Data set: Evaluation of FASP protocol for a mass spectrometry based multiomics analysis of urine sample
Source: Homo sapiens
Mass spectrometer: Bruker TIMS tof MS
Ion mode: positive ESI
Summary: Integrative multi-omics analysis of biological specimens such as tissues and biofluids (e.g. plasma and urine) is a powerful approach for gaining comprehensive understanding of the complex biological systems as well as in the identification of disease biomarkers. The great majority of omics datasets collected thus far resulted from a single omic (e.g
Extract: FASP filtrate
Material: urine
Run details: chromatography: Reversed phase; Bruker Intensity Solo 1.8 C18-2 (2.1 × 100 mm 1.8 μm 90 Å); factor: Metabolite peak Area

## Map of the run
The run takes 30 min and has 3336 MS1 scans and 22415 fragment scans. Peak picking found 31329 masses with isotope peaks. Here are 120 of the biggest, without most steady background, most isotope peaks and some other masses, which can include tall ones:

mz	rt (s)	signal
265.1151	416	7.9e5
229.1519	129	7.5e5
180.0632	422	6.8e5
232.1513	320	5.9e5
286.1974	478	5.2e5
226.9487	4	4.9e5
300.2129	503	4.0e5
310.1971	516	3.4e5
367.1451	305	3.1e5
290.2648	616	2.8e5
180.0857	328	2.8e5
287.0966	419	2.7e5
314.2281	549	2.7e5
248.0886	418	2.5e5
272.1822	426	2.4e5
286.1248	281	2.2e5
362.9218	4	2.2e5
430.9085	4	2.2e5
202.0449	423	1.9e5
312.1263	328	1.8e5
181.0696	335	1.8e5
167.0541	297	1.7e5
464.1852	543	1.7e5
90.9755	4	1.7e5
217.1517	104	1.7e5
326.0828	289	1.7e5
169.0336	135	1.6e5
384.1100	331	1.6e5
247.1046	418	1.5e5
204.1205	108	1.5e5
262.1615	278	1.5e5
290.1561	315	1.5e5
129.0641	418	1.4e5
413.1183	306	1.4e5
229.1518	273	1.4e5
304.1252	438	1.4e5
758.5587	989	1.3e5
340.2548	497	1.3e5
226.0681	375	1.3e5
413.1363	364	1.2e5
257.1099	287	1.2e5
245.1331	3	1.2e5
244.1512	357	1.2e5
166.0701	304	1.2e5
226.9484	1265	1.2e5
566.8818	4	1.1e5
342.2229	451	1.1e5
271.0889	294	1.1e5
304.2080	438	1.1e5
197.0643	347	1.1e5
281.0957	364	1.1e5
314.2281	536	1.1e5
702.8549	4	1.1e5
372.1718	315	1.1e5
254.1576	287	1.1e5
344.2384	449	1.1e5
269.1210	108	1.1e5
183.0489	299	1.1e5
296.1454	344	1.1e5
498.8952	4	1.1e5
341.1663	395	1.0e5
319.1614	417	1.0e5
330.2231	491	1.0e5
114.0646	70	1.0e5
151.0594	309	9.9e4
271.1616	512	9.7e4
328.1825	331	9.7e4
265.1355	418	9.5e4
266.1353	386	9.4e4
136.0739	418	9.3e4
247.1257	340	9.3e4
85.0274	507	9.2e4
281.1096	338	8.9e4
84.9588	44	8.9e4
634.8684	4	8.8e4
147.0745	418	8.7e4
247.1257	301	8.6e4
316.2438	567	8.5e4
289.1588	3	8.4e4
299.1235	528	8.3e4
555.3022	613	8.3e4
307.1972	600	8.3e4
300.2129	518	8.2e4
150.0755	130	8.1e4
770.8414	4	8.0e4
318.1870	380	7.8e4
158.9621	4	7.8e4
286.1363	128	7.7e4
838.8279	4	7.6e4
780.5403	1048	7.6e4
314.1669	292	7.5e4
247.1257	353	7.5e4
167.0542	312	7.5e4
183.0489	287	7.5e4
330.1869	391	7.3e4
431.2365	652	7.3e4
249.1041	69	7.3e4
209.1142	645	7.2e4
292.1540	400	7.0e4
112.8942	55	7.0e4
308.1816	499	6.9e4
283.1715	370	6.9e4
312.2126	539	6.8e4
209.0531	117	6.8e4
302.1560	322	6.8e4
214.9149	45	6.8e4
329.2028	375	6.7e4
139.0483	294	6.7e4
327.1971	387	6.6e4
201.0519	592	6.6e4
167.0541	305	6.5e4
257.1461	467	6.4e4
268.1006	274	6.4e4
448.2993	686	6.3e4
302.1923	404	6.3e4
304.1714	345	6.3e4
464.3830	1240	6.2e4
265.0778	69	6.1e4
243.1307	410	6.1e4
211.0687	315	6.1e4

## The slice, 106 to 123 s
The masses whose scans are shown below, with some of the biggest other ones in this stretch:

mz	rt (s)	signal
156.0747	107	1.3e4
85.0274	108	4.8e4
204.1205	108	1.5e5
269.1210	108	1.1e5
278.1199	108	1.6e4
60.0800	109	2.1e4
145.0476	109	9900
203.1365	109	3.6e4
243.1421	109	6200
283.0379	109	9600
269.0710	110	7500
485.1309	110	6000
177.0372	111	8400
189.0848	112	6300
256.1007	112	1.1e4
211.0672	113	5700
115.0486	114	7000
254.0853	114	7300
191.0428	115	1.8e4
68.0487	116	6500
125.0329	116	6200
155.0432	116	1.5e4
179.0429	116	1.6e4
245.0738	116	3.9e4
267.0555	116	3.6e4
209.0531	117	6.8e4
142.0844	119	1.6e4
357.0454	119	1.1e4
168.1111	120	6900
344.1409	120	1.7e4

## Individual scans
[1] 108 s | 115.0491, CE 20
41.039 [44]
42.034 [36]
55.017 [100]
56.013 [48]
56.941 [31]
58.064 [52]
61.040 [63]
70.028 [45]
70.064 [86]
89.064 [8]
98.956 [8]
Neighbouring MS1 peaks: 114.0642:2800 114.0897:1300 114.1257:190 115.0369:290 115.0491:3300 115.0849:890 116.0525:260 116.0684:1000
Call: Fragments: 56.013 C2H2NO+, 55.017 C3H3O+. [M+H]+ of C4H6N2O2; best candidate, uncertain: 5,6-Dihydrouracil, O=C1CCNC(=O)N1. (p = 0.53).
Structure candidates for C4H6N2O2 [M+H]+, most likely first:
- 53% 5,6-Dihydrouracil, O=C1CCNC(=O)N1
- 47% other

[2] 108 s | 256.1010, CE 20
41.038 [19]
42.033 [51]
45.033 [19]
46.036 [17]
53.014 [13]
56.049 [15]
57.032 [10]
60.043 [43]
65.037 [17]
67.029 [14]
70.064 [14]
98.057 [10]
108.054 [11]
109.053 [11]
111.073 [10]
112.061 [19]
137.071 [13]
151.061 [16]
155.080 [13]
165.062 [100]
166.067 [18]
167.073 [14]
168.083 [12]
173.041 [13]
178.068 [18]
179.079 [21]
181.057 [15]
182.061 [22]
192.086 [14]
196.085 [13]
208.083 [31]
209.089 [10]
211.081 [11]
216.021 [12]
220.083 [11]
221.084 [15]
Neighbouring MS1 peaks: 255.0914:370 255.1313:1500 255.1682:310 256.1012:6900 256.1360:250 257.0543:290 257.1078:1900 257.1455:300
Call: Fragments: 208.083 C8H10N5O2+, 60.043 C2H6NO+, 42.033 C2H4N+. [M+H]+ of C9H13N5O4; best candidate, uncertain: 7,8-Dihydroneopterin, N=c1nc(O)c2c([nH]1)NCC(C(O)C(O)CO)=N2. (p = 0.57).
Structure candidates for C9H13N5O4 [M+H]+, most likely first:
- 57% 7,8-Dihydroneopterin, N=c1nc(O)c2c([nH]1)NCC(C(O)C(O)CO)=N2
- 43% other

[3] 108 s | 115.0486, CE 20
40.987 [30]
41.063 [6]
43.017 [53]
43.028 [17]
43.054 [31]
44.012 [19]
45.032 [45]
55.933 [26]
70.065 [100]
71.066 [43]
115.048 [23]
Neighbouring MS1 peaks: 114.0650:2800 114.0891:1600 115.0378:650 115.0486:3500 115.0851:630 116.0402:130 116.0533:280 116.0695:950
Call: Ion formula C4H7N2O2+; adduct and structure open. This scan alone may not settle the call. Much of the strong signal is not assigned to this ion.

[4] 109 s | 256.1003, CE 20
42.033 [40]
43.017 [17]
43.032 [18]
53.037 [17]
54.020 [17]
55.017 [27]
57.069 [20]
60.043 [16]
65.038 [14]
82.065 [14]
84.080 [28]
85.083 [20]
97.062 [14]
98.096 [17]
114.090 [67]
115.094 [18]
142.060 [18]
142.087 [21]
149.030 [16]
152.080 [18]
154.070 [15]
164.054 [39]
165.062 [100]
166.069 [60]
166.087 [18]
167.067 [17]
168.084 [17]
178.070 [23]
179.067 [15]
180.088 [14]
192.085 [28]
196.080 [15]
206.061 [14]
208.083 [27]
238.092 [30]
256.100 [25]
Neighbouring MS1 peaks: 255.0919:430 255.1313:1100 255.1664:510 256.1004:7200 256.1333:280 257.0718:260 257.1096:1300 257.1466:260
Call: [M+H]+ of C9H13N5O4; best candidate, uncertain: 7,8-Dihydroneopterin, N=c1nc(O)c2c([nH]1)NCC(C(O)C(O)CO)=N2. This scan alone may not settle the call. (p = 0.62).
Structure candidates for C9H13N5O4 [M+H]+, most likely first:
- 62% 7,8-Dihydroneopterin, N=c1nc(O)c2c([nH]1)NCC(C(O)C(O)CO)=N2
- 16% Nc1nc2c(c(=O)[nH]1)NCC(C(O)C(O)CO)=N2
- 3% Nc1nc2c(c(=O)[nH]1)NCN2CC(=O)C(O)CO
- 19% other

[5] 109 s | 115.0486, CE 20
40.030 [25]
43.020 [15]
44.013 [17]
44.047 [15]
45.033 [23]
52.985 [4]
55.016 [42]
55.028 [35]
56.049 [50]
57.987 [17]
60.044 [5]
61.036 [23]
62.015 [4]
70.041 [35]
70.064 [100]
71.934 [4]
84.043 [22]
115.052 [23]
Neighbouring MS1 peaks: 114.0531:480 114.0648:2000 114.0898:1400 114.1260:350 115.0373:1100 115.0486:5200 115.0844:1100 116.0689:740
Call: Ion formula C4H7N2O2+; adduct and structure open. This scan alone may not settle the call.

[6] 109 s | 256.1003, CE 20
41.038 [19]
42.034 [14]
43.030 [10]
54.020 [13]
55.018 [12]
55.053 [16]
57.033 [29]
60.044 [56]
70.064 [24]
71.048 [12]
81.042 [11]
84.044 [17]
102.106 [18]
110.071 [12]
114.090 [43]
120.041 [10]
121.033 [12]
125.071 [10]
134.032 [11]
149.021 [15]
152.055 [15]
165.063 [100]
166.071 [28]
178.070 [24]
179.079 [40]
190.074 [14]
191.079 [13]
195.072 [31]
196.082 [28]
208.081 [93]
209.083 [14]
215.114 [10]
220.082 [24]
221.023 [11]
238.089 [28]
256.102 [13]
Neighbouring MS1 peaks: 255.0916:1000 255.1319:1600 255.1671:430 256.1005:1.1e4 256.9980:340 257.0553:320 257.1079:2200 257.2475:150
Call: [M+H]+ of C9H13N5O4; best candidate, uncertain: 7,8-Dihydroneopterin, N=c1nc(O)c2c([nH]1)NCC(C(O)C(O)CO)=N2. This scan alone may not settle the call. (p = 0.63).
Structure candidates for C9H13N5O4 [M+H]+, most likely first:
- 63% 7,8-Dihydroneopterin, N=c1nc(O)c2c([nH]1)NCC(C(O)C(O)CO)=N2
- 16% Nc1nc2c(c(=O)[nH]1)NCC(C(O)C(O)CO)=N2
- 3% Nc1nc2c(c(=O)[nH]1)NCN2CC(=O)C(O)CO
- 18% other

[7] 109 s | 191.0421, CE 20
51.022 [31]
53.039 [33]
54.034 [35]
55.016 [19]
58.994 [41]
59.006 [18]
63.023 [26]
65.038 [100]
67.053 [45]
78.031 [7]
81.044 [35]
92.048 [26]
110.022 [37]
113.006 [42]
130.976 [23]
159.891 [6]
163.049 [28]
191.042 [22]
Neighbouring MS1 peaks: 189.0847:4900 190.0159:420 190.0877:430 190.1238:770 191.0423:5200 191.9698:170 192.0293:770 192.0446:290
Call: Ion formula probably C9H7N2O3+. Another ion of the same compound would help confirm this. (p = 0.59)

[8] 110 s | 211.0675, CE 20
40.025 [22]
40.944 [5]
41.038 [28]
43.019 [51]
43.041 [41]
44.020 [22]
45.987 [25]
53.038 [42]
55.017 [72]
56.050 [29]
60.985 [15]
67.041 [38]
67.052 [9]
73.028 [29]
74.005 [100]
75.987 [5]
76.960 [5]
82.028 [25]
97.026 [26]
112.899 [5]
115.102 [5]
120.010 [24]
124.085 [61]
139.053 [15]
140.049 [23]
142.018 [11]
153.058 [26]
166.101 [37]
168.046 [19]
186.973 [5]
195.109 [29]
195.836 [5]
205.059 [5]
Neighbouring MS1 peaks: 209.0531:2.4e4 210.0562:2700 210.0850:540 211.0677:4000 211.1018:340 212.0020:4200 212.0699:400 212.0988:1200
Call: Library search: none. No formula scored well. By mass alone: 73.028 C3H5O2+, 56.050 C3H6N+, 55.017 C3H3O+, 43.019 C2H3O+, 41.038 C3H5+.

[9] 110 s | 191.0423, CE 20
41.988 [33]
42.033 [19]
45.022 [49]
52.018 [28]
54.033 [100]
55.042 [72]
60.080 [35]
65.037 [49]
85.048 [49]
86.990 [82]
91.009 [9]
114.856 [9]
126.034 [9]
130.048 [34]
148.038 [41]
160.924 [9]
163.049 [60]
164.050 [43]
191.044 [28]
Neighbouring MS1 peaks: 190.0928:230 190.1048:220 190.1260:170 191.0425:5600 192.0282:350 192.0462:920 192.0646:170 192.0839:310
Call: Ion formula probably C9H7N2O3+. Another ion of the same compound would help confirm this.

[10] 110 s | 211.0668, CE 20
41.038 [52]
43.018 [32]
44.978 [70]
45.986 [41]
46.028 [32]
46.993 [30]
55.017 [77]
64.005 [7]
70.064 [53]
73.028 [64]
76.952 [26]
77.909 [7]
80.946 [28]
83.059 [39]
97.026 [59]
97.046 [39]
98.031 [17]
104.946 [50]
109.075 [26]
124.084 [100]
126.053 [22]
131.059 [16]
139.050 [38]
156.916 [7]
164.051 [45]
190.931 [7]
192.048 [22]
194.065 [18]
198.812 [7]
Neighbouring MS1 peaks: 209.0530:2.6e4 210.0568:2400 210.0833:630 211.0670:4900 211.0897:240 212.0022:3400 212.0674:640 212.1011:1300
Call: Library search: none. No formula scored well. By mass alone: 73.028 C3H5O2+, 70.064 C4H8N+, 55.017 C3H3O+, 43.018 C2H3O+, 41.038 C3H5+. Often a marker: 70.064 (proline immonium); isomers are possible.

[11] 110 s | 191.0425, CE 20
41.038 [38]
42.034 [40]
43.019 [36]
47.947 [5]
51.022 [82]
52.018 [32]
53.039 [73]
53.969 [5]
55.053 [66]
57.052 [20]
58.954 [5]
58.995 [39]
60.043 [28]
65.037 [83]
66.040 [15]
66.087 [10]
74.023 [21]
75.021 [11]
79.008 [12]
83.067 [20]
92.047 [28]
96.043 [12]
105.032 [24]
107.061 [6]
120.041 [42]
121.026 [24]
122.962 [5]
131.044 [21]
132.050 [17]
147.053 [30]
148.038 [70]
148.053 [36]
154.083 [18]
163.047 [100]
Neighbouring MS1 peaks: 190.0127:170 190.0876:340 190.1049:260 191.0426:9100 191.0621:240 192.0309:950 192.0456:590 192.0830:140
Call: Ion formula probably C9H7N2O3+. Another ion of the same compound would help confirm this.

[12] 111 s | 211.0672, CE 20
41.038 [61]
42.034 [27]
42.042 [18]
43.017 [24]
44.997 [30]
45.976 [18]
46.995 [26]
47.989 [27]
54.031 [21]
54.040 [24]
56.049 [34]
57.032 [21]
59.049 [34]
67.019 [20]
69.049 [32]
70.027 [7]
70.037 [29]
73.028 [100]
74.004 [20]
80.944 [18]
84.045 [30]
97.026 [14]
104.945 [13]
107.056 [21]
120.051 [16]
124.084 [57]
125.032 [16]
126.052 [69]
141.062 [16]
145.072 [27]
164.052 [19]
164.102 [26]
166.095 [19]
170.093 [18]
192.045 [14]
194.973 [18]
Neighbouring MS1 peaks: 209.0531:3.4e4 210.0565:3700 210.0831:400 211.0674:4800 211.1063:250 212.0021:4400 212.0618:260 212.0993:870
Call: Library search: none. No formula scored well. By mass alone: 84.045 C4H6NO+, 73.028 C3H5O2+, 59.049 C3H7O+, 56.049 C3H6N+, 41.038 C3H5+. Often a marker: 84.045 (glutamate or glutamine fragment); isomers are possible.

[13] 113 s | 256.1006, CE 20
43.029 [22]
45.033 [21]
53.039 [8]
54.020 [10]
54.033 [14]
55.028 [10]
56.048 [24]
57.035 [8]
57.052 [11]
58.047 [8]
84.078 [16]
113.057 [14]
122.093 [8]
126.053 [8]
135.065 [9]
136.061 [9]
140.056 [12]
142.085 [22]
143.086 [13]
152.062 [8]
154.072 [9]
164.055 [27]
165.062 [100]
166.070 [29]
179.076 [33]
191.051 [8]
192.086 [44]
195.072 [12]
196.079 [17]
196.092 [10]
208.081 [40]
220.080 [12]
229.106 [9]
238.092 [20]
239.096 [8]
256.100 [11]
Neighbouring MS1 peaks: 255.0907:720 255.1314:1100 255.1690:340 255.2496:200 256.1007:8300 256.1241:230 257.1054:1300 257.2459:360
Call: Peaks explained: 208.081 C8H10N5O2+, 192.086 C8H10N5O+, 179.076 C4H11N4O4+, 166.070 C6H8N5O+. [M+H]+ of C9H13N5O4; best candidate, uncertain: 7,8-Dihydroneopterin, N=c1nc(O)c2c([nH]1)NCC(C(O)C(O)CO)=N2. (p = 0.57). Likely class: Pteridines and derivatives.
Structure candidates for C9H13N5O4 [M+H]+, most likely first:
- 57% 7,8-Dihydroneopterin, N=c1nc(O)c2c([nH]1)NCC(C(O)C(O)CO)=N2
- 43% other

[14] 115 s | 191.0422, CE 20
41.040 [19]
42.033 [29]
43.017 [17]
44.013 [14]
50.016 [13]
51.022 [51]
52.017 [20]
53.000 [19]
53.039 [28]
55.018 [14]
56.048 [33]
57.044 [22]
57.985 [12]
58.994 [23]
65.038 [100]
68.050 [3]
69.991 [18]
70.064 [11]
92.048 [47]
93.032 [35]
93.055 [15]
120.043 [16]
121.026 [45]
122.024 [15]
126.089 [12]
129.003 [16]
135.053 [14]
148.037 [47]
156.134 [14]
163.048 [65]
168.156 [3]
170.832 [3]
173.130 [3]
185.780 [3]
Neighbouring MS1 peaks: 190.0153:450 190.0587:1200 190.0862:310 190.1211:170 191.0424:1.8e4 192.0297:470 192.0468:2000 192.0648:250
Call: Ion formula probably C9H7N2O3+. Another ion of the same compound would help confirm this. (p = 0.63)

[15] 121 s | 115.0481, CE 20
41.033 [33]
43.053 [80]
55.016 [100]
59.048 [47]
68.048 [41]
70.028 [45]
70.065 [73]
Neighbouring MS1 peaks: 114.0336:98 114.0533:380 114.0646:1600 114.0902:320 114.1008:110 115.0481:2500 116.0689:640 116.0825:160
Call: Ion formula probably C4H7N2O2+. This scan alone may not settle the call. (p = 0.75).
Structure candidates for C4H6N2O2 [M+H]+, most likely first:
- 21% 5,6-Dihydrouracil, O=C1CCNC(=O)N1
- 79% other

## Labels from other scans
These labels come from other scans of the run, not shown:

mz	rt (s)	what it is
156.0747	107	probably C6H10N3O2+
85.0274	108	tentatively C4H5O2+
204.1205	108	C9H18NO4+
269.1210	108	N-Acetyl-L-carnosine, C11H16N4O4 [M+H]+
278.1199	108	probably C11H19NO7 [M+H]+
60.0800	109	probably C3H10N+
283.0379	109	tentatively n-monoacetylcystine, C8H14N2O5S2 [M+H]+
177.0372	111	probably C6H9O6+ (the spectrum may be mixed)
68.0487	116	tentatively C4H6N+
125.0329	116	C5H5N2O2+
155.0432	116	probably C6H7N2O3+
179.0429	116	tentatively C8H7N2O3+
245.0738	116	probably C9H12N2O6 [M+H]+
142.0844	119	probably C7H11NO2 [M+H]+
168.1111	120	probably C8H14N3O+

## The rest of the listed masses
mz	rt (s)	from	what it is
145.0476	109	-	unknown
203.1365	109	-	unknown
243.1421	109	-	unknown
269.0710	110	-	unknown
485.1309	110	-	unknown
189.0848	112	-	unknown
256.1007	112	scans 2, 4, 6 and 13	tentatively 7,8-Dihydroneopterin, C9H13N5O4 [M+H]+
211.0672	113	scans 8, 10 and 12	unknown
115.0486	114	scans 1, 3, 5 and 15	tentatively 5,6-Dihydrouracil, C4H6N2O2 [M+H]+
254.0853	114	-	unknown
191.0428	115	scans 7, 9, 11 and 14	tentatively C9H7N2O3+
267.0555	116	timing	probably [M+Na]+ of the molecule that gives 245.0738 (C9H12N2O6)
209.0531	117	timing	probably [M+H-2H2O]+ of the molecule that gives 245.0738 (C9H12N2O6)
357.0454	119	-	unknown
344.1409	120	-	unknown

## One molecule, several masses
- At 116 s, 3 masses probably come from one molecule, C9H12N2O6: 245.0738 [M+H]+, 267.0555 [M+Na]+ and 209.0531 [M+H-2H2O]+.